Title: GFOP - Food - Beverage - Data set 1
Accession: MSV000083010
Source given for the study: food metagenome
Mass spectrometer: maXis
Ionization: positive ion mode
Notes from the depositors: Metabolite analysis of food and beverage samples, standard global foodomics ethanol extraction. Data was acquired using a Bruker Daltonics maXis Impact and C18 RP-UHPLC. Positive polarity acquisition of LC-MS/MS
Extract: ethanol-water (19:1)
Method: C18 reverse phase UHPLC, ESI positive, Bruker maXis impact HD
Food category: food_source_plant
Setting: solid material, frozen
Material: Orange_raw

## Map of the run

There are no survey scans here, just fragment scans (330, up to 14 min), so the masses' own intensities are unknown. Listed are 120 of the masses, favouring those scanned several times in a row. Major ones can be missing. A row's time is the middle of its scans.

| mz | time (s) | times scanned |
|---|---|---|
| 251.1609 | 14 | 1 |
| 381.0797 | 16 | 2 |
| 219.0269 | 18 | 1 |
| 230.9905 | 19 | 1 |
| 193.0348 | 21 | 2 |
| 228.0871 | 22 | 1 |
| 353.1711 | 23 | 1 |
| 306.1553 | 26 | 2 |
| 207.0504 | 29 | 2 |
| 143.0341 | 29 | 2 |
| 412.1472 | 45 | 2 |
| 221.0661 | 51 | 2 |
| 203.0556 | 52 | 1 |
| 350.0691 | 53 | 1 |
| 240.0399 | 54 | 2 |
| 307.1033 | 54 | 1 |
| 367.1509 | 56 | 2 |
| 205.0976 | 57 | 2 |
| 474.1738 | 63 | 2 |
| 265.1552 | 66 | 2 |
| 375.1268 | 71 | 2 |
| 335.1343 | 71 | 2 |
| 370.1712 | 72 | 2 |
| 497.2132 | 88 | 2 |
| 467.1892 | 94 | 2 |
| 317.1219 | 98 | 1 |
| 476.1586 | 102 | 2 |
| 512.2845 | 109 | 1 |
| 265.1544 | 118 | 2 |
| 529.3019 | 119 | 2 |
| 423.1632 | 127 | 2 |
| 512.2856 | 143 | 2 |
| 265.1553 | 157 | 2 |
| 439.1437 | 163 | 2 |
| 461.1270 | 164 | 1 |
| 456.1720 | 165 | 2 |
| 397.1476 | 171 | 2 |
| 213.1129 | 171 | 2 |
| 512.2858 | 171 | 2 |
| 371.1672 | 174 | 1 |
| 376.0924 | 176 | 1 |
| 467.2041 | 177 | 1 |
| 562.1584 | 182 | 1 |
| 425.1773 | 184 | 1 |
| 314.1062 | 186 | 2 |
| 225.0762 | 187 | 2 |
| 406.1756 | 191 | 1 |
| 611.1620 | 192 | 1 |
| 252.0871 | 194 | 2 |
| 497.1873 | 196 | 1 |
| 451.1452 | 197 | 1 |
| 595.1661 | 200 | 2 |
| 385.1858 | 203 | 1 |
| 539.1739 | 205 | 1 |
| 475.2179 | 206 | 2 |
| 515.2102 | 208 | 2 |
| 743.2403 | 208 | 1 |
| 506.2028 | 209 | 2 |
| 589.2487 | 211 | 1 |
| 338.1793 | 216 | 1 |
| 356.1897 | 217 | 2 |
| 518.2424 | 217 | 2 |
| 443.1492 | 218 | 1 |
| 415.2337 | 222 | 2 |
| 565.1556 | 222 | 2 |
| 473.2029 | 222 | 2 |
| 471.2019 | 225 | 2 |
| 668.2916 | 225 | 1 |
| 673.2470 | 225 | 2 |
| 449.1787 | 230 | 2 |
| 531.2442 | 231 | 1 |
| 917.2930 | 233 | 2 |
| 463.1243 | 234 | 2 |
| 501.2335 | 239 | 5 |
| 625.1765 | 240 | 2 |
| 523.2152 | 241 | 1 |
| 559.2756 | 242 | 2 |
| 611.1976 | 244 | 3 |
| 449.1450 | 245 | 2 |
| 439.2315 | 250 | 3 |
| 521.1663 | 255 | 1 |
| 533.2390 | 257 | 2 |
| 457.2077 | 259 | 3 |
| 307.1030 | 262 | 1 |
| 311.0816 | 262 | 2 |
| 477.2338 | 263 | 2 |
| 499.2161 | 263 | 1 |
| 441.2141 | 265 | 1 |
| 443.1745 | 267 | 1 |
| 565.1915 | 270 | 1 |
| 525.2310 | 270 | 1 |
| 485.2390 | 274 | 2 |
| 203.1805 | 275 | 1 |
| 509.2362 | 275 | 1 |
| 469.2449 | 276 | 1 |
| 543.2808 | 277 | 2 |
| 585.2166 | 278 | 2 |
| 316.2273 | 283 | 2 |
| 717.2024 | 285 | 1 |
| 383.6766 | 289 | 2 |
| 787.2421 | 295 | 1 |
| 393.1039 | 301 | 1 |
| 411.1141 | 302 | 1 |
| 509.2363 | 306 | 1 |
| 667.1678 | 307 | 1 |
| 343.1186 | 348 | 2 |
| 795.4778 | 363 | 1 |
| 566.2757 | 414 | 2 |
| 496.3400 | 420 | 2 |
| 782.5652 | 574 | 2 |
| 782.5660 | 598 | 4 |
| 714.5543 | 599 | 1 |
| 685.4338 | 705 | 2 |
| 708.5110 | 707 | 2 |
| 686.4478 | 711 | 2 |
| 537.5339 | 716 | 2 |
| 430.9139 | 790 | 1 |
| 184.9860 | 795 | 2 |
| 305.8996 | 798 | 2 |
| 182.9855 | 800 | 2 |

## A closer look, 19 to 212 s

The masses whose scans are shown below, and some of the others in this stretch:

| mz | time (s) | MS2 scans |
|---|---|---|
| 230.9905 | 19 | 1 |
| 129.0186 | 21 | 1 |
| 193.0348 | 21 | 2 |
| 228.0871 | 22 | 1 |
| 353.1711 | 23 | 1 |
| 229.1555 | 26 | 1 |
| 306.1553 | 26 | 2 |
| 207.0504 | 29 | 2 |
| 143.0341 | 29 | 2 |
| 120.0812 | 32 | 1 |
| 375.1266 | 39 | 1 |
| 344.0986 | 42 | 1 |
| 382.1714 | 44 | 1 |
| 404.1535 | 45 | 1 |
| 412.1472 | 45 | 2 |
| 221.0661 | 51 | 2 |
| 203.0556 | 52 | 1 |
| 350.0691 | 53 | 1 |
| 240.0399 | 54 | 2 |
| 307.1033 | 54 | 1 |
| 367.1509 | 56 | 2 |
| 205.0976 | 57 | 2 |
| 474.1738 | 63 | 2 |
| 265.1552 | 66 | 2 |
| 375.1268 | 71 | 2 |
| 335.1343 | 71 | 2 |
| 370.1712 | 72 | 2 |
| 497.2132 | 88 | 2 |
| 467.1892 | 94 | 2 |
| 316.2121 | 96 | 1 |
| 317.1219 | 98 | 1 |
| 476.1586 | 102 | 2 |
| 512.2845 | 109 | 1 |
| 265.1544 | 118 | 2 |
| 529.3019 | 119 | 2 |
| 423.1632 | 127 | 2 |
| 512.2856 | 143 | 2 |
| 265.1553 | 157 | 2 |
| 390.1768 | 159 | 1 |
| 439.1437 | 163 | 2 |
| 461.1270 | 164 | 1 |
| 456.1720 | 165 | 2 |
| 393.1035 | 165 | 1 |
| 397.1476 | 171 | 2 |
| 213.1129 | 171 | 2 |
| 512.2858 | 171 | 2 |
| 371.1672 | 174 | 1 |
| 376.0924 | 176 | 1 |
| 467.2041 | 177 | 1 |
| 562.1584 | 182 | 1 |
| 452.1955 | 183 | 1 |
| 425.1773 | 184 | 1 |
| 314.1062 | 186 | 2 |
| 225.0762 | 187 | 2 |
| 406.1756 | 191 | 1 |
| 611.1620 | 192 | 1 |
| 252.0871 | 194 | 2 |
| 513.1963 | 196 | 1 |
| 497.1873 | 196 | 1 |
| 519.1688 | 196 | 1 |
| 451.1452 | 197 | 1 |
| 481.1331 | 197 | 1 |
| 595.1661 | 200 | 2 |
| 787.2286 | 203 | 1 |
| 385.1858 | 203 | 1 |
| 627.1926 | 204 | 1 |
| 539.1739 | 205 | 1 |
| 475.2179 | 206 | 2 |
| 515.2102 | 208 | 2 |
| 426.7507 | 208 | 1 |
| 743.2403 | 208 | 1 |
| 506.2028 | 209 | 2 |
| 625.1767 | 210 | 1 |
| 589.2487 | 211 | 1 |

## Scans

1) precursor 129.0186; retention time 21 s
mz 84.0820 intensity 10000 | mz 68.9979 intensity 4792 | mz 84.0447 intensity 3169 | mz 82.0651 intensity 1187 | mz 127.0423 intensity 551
Neutral losses: C2H4O2 to 68.9979.

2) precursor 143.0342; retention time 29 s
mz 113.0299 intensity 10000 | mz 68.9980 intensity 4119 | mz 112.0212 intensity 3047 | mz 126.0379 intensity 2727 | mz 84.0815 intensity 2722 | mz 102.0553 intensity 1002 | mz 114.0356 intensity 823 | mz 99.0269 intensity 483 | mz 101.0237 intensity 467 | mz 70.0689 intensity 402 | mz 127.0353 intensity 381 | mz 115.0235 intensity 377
No annotation.

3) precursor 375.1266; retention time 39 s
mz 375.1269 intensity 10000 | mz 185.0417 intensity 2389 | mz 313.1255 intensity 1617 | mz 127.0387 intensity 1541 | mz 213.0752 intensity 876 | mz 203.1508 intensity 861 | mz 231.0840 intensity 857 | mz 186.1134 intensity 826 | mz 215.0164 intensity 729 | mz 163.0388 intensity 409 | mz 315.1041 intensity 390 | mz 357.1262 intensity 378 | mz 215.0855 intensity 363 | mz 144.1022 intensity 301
Peaks explained: 313.1255 C13H22NaO7+, 231.0840 C8H16NaO6+, 185.0417 C6H10NaO5+, 127.0387 C6H7O3+. Tentative composition C14H24NaO10+. (p = 0.90).
Ranked candidates for C14H24O10 [M+Na]+:
  10% CCOC1OC(COC(=O)CC(C)(O)CC(=O)O)C(O)C(O)C1O
  7% CCOC1OC(CO)C(OC(=O)CC(C)(O)CC(=O)O)C(O)C1O
  83% something else

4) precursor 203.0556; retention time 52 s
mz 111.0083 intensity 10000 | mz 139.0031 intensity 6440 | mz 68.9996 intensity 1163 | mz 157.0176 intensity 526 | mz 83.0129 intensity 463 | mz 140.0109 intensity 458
Assigned ions: 111.0083 C5H3O3+, 83.0129 C4H3O2+. Ion C8H11O6+, likely [M+H]+ of C8H10O6; structure open. (p = 0.90)

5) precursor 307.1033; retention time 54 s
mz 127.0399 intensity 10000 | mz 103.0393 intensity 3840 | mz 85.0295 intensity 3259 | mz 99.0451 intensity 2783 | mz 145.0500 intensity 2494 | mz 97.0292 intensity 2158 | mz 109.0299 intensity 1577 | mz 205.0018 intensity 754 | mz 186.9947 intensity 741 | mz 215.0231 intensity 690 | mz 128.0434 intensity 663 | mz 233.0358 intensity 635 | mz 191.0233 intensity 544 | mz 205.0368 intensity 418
Peaks explained: 145.0500 C6H9O4+, 127.0399 C6H7O3+, 103.0393 C4H7O3+, 99.0451 C5H7O2+, 97.0292 C5H5O2+, 85.0295 C4H5O2+. Ion formula C12H19O9+; adduct and structure open. (p = 1.00)

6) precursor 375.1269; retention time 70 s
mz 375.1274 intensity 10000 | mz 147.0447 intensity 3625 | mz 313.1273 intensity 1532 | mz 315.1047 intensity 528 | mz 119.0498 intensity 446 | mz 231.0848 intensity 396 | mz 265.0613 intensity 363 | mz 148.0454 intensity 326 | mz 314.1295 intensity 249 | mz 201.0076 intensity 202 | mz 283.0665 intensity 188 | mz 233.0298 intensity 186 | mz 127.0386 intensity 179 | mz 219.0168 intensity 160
Ion C14H24NaO10+, likely [M+Na]+ of C14H24O10; structure open. Another ion of the same compound would help confirm this. (p = 0.93)

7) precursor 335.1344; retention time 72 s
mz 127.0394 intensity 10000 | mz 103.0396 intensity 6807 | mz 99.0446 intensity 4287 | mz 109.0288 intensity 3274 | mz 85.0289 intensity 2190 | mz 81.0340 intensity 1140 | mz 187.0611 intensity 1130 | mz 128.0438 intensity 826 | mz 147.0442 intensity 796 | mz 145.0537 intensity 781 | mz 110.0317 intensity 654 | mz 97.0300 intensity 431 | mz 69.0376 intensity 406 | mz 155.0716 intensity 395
Peaks explained: 127.0394 C6H7O3+, 103.0396 C4H7O3+. Ion formula C14H23O9+; adduct and structure open. (p = 0.99)

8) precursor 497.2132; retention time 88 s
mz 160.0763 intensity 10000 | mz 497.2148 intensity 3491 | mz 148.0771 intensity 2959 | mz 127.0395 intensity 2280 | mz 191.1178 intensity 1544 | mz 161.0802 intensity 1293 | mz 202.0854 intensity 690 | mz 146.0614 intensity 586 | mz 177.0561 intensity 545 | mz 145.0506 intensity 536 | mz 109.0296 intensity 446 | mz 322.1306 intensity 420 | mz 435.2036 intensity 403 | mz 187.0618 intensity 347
Fragments: 160.0763 C10H10NO+, 148.0771 C9H10NO+. Ion C23H33N2O10+, likely [M+H]+ of C23H32N2O10; structure open. (p = 0.98). Class: Saccharolipids.
Ranked candidates for C23H32N2O10 [M+H]+:
  18% CNCCc1c[nH]c2ccc(OC3OC(COC(=O)CC(C)(O)CC(=O)O)C(O)C(O)C3O)cc12 (in silico)
  82% something else

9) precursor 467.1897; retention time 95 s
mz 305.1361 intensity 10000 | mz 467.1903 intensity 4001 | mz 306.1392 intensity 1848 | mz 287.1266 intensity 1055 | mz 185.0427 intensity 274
Assigned product ions: 305.1361 C15H22NaO5+, 287.1266 C15H20NaO4+. Ion C21H32NaO10+, likely [M+Na]+ of C21H32O10; structure open. (p = 0.98)

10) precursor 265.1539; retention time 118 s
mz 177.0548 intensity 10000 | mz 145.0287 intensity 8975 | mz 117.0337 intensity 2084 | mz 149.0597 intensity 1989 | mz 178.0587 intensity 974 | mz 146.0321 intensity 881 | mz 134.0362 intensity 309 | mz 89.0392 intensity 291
Diagnostic: 177.0548 feruloyl acylium. Feruloylputrescine, C14H20N2O3, [M+H]+, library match (level 2). SMILES COc1cc(C=CC(=O)NCCCCN)ccc1O

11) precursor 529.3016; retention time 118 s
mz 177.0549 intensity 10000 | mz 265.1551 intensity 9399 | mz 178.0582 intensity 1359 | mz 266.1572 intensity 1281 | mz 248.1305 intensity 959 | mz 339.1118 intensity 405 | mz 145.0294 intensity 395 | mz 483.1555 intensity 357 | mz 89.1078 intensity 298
Appears at about the same time as scan 10, and the two masses fit one molecule, C14H20N2O3, as [M+H]+ there and [2M+H]+ here. So this ion is probably C28H41N4O6+.

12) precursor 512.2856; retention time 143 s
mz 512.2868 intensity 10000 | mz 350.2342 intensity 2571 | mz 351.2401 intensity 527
Neutral losses: C6H10O5 to 350.2342. Ion C26H42NO9+, likely [M+H]+ of C26H41NO9; structure open. A better scan would help confirm this. (p = 0.74)

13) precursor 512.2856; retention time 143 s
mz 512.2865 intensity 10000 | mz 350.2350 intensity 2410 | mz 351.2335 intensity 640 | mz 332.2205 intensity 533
Ion C26H42NO9+, likely [M+H]+ of C26H41NO9; structure open. A better scan would help confirm this. (p = 0.72)

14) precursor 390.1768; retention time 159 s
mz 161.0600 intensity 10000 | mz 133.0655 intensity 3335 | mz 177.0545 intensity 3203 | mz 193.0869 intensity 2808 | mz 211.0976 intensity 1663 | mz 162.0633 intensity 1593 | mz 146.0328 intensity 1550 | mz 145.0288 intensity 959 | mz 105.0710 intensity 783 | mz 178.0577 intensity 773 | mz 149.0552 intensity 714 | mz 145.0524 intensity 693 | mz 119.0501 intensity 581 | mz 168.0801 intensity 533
Assigned ions: 193.0869 C11H13O3+, 161.0600 C10H9O2+, 133.0655 C9H9O+. C17H24O9, [M+NH4]+: Syringin or an isomer (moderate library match). COc1cc(C=CCO)cc(OC)c1OC1OC(CO)C(O)C(O)C1O

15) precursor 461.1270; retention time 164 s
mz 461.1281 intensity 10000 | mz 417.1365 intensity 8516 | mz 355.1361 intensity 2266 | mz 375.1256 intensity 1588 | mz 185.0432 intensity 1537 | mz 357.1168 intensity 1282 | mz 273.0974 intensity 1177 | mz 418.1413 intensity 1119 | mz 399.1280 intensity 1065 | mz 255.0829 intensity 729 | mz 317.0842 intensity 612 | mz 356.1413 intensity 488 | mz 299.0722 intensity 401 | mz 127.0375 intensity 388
Fragment formulas: 417.1365 C16H26NaO11+, 375.1256 C14H24NaO10+, 355.1361 C15H24NaO8+, 185.0432 C6H10NaO5+. Ion C17H26NaO13+, likely [M+Na]+ of C17H26O13; structure open. (p = 0.98)

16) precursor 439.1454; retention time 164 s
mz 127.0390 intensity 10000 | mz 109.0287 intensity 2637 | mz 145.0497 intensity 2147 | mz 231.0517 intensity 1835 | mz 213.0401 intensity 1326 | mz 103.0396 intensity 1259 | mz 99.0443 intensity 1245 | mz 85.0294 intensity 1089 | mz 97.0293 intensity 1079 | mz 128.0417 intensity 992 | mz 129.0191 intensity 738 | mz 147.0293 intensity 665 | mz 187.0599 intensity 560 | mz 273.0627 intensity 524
Appears at about the same time as scan 15, and the two masses fit one molecule, C17H26O13, as [M+Na]+ there and [M+H]+ here. That would make the ion C17H27O13+.

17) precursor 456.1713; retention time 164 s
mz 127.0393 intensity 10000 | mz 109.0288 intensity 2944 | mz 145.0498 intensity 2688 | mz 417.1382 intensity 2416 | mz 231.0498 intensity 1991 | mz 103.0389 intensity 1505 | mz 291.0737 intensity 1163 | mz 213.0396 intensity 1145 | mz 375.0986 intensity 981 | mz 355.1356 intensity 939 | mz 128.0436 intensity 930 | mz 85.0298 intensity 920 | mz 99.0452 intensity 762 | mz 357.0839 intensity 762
Comes out with scan 15, and the two masses fit one molecule, C17H26O13, as [M+Na]+ there and [M+NH4]+ here. That would make the ion C17H30NO13+.

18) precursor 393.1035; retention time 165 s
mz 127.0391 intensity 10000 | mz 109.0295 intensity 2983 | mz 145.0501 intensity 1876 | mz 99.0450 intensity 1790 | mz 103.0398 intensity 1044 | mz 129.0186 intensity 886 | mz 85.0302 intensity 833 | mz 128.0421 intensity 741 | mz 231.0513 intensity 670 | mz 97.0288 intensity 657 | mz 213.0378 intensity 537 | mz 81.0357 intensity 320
Assigned ions: 127.0391 C6H7O3+, 109.0295 C6H5O2+. Ion formula C15H21O12+; adduct and structure open. (p = 0.98)

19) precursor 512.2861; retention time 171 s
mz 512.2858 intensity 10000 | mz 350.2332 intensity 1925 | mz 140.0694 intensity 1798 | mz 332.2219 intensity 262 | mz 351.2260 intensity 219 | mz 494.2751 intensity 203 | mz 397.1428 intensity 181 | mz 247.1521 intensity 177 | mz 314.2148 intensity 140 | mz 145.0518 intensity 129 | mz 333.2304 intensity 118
Neutral losses: H2O to 494.2751, C6H10O5 to 350.2332, C6H12O6 to 332.2219. Ion C26H42NO9+, likely [M+H]+ of C26H41NO9; structure open. A better scan would help confirm this. (p = 0.75)

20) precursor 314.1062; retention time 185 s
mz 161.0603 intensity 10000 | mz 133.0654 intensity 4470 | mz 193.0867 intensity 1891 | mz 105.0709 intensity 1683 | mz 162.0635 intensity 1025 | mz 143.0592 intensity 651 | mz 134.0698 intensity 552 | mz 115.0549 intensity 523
Fragments: 193.0867 C11H13O3+, 161.0603 C10H9O2+, 133.0654 C9H9O+, 105.0709 C8H9+. Ion formula C14H20NO5S+; adduct and structure open. (p = 0.99)

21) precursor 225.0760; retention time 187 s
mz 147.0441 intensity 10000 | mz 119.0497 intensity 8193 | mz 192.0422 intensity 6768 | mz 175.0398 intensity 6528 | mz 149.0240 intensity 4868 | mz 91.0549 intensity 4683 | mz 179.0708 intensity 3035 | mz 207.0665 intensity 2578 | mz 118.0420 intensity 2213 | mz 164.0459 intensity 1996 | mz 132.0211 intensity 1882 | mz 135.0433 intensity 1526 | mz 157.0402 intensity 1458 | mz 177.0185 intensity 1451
Fragment formulas: 147.0441 C9H7O2+, 119.0497 C8H7O+. [M+H]+, C11H12O5, c1(O)c(OC)cc(C=CC(=O)O)cc1OC, Sinapic acid [level 2]

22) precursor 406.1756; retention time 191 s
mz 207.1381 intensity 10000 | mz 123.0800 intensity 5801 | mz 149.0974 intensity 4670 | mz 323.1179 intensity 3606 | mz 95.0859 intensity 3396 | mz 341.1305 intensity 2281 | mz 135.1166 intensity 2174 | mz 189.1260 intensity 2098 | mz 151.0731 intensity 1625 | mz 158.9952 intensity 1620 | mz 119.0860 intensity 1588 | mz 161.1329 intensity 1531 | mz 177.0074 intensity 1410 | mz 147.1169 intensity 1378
Small ions: 161.1329 C12H17+, 149.0974 C10H13O+, 135.1166 C10H15+, 119.0860 C9H11+, 95.0859 C7H11+.

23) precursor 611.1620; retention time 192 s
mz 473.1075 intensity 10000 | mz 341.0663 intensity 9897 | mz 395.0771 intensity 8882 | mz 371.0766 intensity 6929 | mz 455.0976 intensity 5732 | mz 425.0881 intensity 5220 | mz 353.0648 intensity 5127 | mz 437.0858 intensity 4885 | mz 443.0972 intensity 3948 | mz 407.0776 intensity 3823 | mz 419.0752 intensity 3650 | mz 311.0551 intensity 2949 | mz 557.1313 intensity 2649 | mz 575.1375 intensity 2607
Neutral losses: 3 H2O to 557.1313. Fragment formulas: 557.1313 C27H25O13+, 473.1075 C23H21O11+, 443.0972 C22H19O10+, 371.0766 C19H15O8+, 341.0663 C18H13O7+, 311.0551 C17H11O6+. Ion formula C27H31O16+; adduct and structure open.

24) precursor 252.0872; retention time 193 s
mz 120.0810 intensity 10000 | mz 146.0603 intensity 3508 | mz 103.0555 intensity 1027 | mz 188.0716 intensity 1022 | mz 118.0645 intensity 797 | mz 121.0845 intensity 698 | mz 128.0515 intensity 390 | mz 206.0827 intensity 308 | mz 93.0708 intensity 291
Neutral losses: CH2O2 + H2O to 188.0716. Peaks explained: 146.0603 C9H8NO+, 120.0810 C8H10N+. Tentatively n-carboxyacetyl-d-phenylalanine, O=C(O)CC(=O)NC(Cc1ccccc1)C(=O)O (C12H13NO5, [M+H]+). (p = 0.52).
Ranked candidates for C12H13NO5 [M+H]+:
  52% n-carboxyacetyl-d-phenylalanine, O=C(O)CC(=O)NC(Cc1ccccc1)C(=O)O
  48% something else

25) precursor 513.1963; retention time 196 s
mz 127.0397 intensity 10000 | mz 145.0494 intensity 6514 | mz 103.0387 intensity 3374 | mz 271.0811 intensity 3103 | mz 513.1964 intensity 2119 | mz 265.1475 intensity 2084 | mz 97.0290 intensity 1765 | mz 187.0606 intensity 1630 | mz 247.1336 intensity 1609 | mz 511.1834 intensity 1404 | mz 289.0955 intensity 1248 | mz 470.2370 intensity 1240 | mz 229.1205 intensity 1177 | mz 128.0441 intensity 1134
Ion C24H33O12+, likely [M+H]+ of C24H32O12; structure open. A better scan would help confirm this. (p = 0.73)

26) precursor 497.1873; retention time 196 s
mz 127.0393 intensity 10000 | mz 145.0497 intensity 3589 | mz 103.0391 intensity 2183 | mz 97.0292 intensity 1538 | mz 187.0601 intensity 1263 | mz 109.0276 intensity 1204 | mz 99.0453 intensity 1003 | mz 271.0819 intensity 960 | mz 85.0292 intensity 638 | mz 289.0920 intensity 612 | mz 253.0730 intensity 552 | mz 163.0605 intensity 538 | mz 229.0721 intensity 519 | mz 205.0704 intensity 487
Assigned ions: 187.0601 C8H11O5+, 145.0497 C6H9O4+, 127.0393 C6H7O3+, 103.0391 C4H7O3+, 99.0453 C5H7O2+, 97.0292 C5H5O2+. Ion formula C20H33O14+; adduct and structure open. (p = 0.96)

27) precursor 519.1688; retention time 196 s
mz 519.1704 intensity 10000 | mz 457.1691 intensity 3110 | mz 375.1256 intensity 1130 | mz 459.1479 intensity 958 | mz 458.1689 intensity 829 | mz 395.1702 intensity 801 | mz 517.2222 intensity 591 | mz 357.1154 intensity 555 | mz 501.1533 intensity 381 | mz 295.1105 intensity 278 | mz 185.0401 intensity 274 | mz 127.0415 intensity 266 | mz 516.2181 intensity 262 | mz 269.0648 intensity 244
Assigned ions: 459.1479 C18H28NaO12+, 457.1691 C19H30NaO11+, 395.1702 C18H28NaO8+, 375.1256 C14H24NaO10+, 357.1154 C14H22NaO9+, 269.0648 C10H14NaO7+. Ion C20H32NaO14+, likely [M+Na]+ of C20H32O14; structure open. (p = 0.90)

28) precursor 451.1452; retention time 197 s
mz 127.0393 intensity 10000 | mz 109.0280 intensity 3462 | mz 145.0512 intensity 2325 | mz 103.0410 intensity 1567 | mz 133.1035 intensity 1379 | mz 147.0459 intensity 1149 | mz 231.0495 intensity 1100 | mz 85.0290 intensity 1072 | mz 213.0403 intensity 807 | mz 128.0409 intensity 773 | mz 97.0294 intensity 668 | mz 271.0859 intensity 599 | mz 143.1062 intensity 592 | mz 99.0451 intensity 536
Fragments: 231.0495 C9H11O7+, 213.0403 C9H9O6+, 127.0393 C6H7O3+, 109.0280 C6H5O2+, 97.0294 C5H5O2+, 85.0290 C4H5O2+. Ion formula C18H27O13+; adduct and structure open. (p = 1.00)

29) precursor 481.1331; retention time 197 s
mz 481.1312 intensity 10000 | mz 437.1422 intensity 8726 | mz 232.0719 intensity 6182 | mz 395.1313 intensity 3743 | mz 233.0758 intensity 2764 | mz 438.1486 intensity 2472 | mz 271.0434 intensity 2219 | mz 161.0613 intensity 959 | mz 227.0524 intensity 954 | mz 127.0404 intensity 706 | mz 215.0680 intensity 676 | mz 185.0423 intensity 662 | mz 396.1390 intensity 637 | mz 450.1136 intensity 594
Fragment formulas: 437.1422 C19H26NaO10+, 395.1313 C17H24NaO9+, 271.0434 C9H12NaO8+, 227.0524 C8H12NaO6+. Ion C20H26NaO12+, likely [M+Na]+ of C20H26O12; structure open. (p = 0.96).
Ranked candidates for C20H26O12 [M+Na]+:
  20% COc1cc(C=CCO)cc(OC)c1OC1OC(COC(=O)CC(=O)O)C(O)C(O)C1O (in silico)
  80% something else

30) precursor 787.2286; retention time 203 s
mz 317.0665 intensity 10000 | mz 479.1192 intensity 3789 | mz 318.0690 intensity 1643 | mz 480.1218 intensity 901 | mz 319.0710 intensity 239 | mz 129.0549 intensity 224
Assigned ions: 479.1192 C22H23O12+, 317.0665 C16H13O7+. Ion formula C34H43O21+; adduct and structure open. (p = 1.00).
Ranked candidates:
  12% COc1cc(-c2oc3cc(OC4OC(COC5OC(C)C(O)C(O)C5O)C(O)C(O)C4O)cc(O)c3c(=O)c2OC2OC(CO)C(O)C(O)C2O)ccc1O as [M+H]+
  8% COc1cc(-c2oc3cc(OC4OC(CO)C(O)C(O)C4O)cc(O)c3c(=O)c2OC2OC(COC3OC(C)C(O)C(O)C3O)C(O)C(O)C2O)ccc1O as [M+H]+
  7% COc1ccc(-c2oc3cc(OC4OC(CO)C(O)C(O)C4O)cc(O)c3c(=O)c2OC2OC(COC3OC(C)C(O)C(O)C3O)C(O)C(O)C2O)cc1O as [M+H]+
  7% COc1cc(-c2[o+]c3cc(O)cc(OC4OC(CO)C(O)C(O)C4O)c3cc2OC2OC(COC3OC(C)C(O)C(O)C3O)C(O)C(O)C2O)cc(O)c1O as [M]+
  66% something else

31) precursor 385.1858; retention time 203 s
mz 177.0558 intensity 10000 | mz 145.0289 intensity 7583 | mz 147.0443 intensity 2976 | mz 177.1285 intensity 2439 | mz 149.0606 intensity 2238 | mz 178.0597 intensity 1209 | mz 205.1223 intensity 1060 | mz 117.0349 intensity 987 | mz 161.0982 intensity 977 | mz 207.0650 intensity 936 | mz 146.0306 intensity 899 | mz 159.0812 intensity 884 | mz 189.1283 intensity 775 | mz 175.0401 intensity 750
Neutral losses: C6H12O6 to 205.1223. Tentative composition C19H29O8+. (p = 0.56)

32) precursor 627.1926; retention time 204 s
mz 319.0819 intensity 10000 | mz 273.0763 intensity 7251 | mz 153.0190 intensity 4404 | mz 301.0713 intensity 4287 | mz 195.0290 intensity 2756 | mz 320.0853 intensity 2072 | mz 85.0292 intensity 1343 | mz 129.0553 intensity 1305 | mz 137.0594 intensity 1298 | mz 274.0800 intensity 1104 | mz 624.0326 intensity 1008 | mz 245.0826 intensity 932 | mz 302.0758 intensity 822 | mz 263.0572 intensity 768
Assigned ions: 319.0819 C16H15O7+, 301.0713 C16H13O6+, 273.0763 C15H13O5+, 153.0190 C7H5O4+, 129.0553 C6H9O3+, 85.0292 C4H5O2+. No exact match. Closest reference: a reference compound, CC1OC(OCC2OC(Oc3cc(O)cc4c3C(=O)C(O)(Cc3ccc(O)cc3)O4)C(O)C(O)C2O)C(O)C(O)C1O ([M+H]+ 597.1814), shifted by +30.0106 (+CH2O). Formula C28H34O16, [M+H]+. Treat the relationship as a lead only.

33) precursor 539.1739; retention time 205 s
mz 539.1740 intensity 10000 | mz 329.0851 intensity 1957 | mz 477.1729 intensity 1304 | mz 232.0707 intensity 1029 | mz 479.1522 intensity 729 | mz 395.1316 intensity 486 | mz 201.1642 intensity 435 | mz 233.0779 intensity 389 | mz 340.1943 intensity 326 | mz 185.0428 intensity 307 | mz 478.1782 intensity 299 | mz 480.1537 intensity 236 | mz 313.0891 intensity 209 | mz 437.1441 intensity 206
Neutral losses: C2H4O2 to 479.1522. Peaks explained: 479.1522 C21H28NaO11+, 477.1729 C22H30NaO10+, 329.0851 C12H18NaO9+. [M+Na]+ of C23H32O13; a weak lead is COc1cc(C=CCO)cc(OC)c1OC1OC(COC(=O)CC(C)(O)CC(=O)O)C(O)C(O)C1O or something close to it. (p = 0.54)

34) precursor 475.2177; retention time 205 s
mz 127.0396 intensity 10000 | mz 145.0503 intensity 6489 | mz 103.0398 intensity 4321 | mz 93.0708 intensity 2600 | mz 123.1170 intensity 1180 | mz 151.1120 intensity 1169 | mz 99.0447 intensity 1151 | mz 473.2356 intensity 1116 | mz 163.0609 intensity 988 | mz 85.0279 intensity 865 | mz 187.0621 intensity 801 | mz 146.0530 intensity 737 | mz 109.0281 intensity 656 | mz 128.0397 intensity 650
Assigned ions: 145.0503 C6H9O4+, 127.0396 C6H7O3+. Ion formula C22H35O11+; adduct and structure open. (p = 0.99)

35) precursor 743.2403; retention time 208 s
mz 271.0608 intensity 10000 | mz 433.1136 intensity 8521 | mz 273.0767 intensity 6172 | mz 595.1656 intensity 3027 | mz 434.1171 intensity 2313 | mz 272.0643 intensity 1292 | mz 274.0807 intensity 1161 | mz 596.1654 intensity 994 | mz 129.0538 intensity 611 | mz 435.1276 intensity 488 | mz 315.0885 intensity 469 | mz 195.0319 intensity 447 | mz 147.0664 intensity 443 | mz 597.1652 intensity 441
Fragment formulas: 433.1136 C21H21O10+, 273.0767 C15H13O5+, 271.0608 C15H11O5+. Ion C33H43O19+, likely [M+H]+ of C33H42O19; structure open. (p = 0.88). Class: Flavonoids.
Ranked candidates for C33H42O19 [M+H]+:
  8% CC1OC(OCC2OC(Oc3cc(O)c4c(c3)OC(c3ccc(OC5OC(CO)C(O)C(O)C5O)cc3)CC4=O)C(O)C(O)C2O)C(O)C(O)C1O
  8% CC1OC(OC2C(Oc3cc(O)c4c(c3)OC(c3ccc(O)cc3)CC4=O)OC(COC3OC(CO)C(O)C(O)C3O)C(O)C2O)C(O)C(O)C1O (in silico)
  6% CC1OC(OC2C(Oc3cc(O)c4c(c3)OC(c3ccc(O)cc3)CC4=O)OC(CO)C(O)C2O)C(O)C(O)C1OC1OC(CO)C(O)C(O)C1O
  4% CC1OC(OC2C(Oc3cc(O)c4c(c3)OC(c3ccc(OC5OC(CO)C(O)C(O)C5O)cc3)CC4=O)OC(CO)C(O)C2O)C(O)C(O)C1O
  74% something else

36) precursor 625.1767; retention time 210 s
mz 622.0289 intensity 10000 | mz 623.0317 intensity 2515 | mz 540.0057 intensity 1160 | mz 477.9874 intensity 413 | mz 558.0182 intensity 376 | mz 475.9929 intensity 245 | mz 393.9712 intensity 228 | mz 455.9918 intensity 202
Ion formula C28H33O16+; adduct and structure open. Some main peaks are unassigned, so the spectrum may be mixed.

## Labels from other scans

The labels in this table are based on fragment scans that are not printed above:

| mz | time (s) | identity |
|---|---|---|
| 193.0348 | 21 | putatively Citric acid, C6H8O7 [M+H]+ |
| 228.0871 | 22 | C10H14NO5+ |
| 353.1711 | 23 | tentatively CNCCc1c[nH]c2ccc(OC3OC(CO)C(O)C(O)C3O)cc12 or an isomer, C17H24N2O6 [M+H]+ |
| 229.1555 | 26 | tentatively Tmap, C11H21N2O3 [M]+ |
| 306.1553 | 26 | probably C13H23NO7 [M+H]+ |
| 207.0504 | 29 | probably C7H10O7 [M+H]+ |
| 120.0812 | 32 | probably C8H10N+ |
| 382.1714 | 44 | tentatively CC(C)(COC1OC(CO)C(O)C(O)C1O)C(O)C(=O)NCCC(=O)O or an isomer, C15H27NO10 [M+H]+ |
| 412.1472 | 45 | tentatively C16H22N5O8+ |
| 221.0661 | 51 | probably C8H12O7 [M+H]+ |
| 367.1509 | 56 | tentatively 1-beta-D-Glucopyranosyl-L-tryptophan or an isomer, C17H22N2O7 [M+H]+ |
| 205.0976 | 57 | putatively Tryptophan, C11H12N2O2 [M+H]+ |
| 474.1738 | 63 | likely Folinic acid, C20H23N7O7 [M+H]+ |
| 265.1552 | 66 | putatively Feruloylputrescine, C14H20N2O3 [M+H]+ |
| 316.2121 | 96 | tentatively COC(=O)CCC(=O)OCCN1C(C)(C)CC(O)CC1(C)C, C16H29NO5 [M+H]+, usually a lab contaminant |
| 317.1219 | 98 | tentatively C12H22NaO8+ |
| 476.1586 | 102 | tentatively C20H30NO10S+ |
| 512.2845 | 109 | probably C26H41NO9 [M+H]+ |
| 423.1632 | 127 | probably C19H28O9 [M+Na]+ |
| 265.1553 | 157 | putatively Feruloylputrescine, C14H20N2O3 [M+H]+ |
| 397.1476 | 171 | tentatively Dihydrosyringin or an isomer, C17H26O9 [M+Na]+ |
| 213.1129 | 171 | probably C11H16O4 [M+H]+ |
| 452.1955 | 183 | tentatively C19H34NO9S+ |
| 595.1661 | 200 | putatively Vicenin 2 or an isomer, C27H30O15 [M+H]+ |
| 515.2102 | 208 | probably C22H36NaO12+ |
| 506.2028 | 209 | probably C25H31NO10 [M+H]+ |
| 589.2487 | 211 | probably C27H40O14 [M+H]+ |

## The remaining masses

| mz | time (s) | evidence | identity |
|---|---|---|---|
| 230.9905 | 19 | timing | probably [M+K]+ of the molecule that gives 193.0348 (putatively Citric acid) |
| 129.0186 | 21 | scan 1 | not assigned |
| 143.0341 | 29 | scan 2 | not assigned |
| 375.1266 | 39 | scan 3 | tentatively C14H24NaO10+ |
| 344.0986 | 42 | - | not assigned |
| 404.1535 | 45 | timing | probably [M+Na]+ of the molecule that gives 382.1714 (C15H27NO10) |
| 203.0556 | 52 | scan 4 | probably C8H10O6 [M+H]+ |
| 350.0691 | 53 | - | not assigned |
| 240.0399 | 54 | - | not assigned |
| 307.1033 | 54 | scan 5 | C12H19O9+ |
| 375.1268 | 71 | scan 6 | probably C14H24O10 [M+Na]+ |
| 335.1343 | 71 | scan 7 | C14H23O9+ |
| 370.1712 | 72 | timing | probably [M+NH4]+ of the molecule that gives 375.1268 (C14H24O10) |
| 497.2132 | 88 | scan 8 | probably C23H32N2O10 [M+H]+ |
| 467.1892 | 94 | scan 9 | probably C21H32O10 [M+Na]+ |
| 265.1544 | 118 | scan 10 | putatively Feruloylputrescine, C14H20N2O3 [M+H]+ |
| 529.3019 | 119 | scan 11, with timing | probably [2M+H]+ of the molecule that gives 265.1544 (putatively Feruloylputrescine) |
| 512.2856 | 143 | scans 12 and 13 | probably C26H41NO9 [M+H]+ |
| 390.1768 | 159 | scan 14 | tentatively Syringin or an isomer, C17H24O9 [M+NH4]+ |
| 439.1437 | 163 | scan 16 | probably C17H26O13 [M+H]+ |
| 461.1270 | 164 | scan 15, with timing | probably [M+Na]+ of the molecule that gives 439.1437 (C17H26O13) |
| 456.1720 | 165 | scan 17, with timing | probably [M+NH4]+ of the molecule that gives 439.1437 (C17H26O13) |
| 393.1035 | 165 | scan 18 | C15H21O12+ |
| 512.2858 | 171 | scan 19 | probably C26H41NO9 [M+H]+ |
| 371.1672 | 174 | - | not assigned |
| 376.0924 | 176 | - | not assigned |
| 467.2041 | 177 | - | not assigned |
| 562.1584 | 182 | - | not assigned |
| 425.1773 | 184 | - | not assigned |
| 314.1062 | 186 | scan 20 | C14H20NO5S+ |
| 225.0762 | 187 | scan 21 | putatively Sinapic acid, C11H12O5 [M+H]+ |
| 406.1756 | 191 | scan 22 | not assigned |
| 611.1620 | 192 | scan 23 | probably C27H31O16+ |
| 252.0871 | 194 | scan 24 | tentatively n-carboxyacetyl-d-phenylalanine, C12H13NO5 [M+H]+ |
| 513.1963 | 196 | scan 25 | probably C24H32O12 [M+H]+ |
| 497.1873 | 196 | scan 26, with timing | probably [M+H]+ of the molecule that gives 519.1688 (C20H32O14) |
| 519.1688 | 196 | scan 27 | probably C20H32O14 [M+Na]+ |
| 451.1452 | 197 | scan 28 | C18H27O13+ |
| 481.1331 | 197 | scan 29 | probably C20H26O12 [M+Na]+ |
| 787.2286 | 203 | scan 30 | C34H43O21+ |
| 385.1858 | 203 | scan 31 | tentatively C19H29O8+ |
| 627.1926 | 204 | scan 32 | probably C28H34O16 [M+H]+ |
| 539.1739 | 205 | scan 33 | tentatively COc1cc(C=CCO)cc(OC)c1OC1OC(COC(=O)CC(C)(O)CC(=O)O)C(O)C(O)C1O or an isomer, C23H32O13 [M+Na]+ |
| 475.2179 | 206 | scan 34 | C22H35O11+ |
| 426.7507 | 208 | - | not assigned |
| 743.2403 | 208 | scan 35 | probably C33H42O19 [M+H]+ |
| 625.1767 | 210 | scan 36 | probably C28H33O16+ (the spectrum may be mixed) |

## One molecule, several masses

- At 21 s, 2 masses probably come from one molecule, putatively Citric acid (C6H8O7): 193.0348 [M+H]+ and 230.9905 [M+K]+.
- At 44 s, 2 masses probably come from one molecule, tentatively CC(C)(COC1OC(CO)C(O)C(O)C1O)C(O)C(=O)NCCC(=O)O or an isomer (C15H27NO10): 382.1714 [M+H]+ and 404.1535 [M+Na]+.
- At 71 s, 2 masses probably come from one molecule, C14H24O10: 375.1268 [M+Na]+ and 370.1712 [M+NH4]+.
- At 118 s, 2 masses probably come from one molecule, putatively Feruloylputrescine (C14H20N2O3): 265.1544 [M+H]+ and 529.3019 [2M+H]+.
- At 163 s, 3 masses probably come from one molecule, C17H26O13: 439.1437 [M+H]+, 461.1270 [M+Na]+ and 456.1720 [M+NH4]+.
- At 196 s, 2 masses probably come from one molecule, C20H32O14: 519.1688 [M+Na]+ and 497.1873 [M+H]+.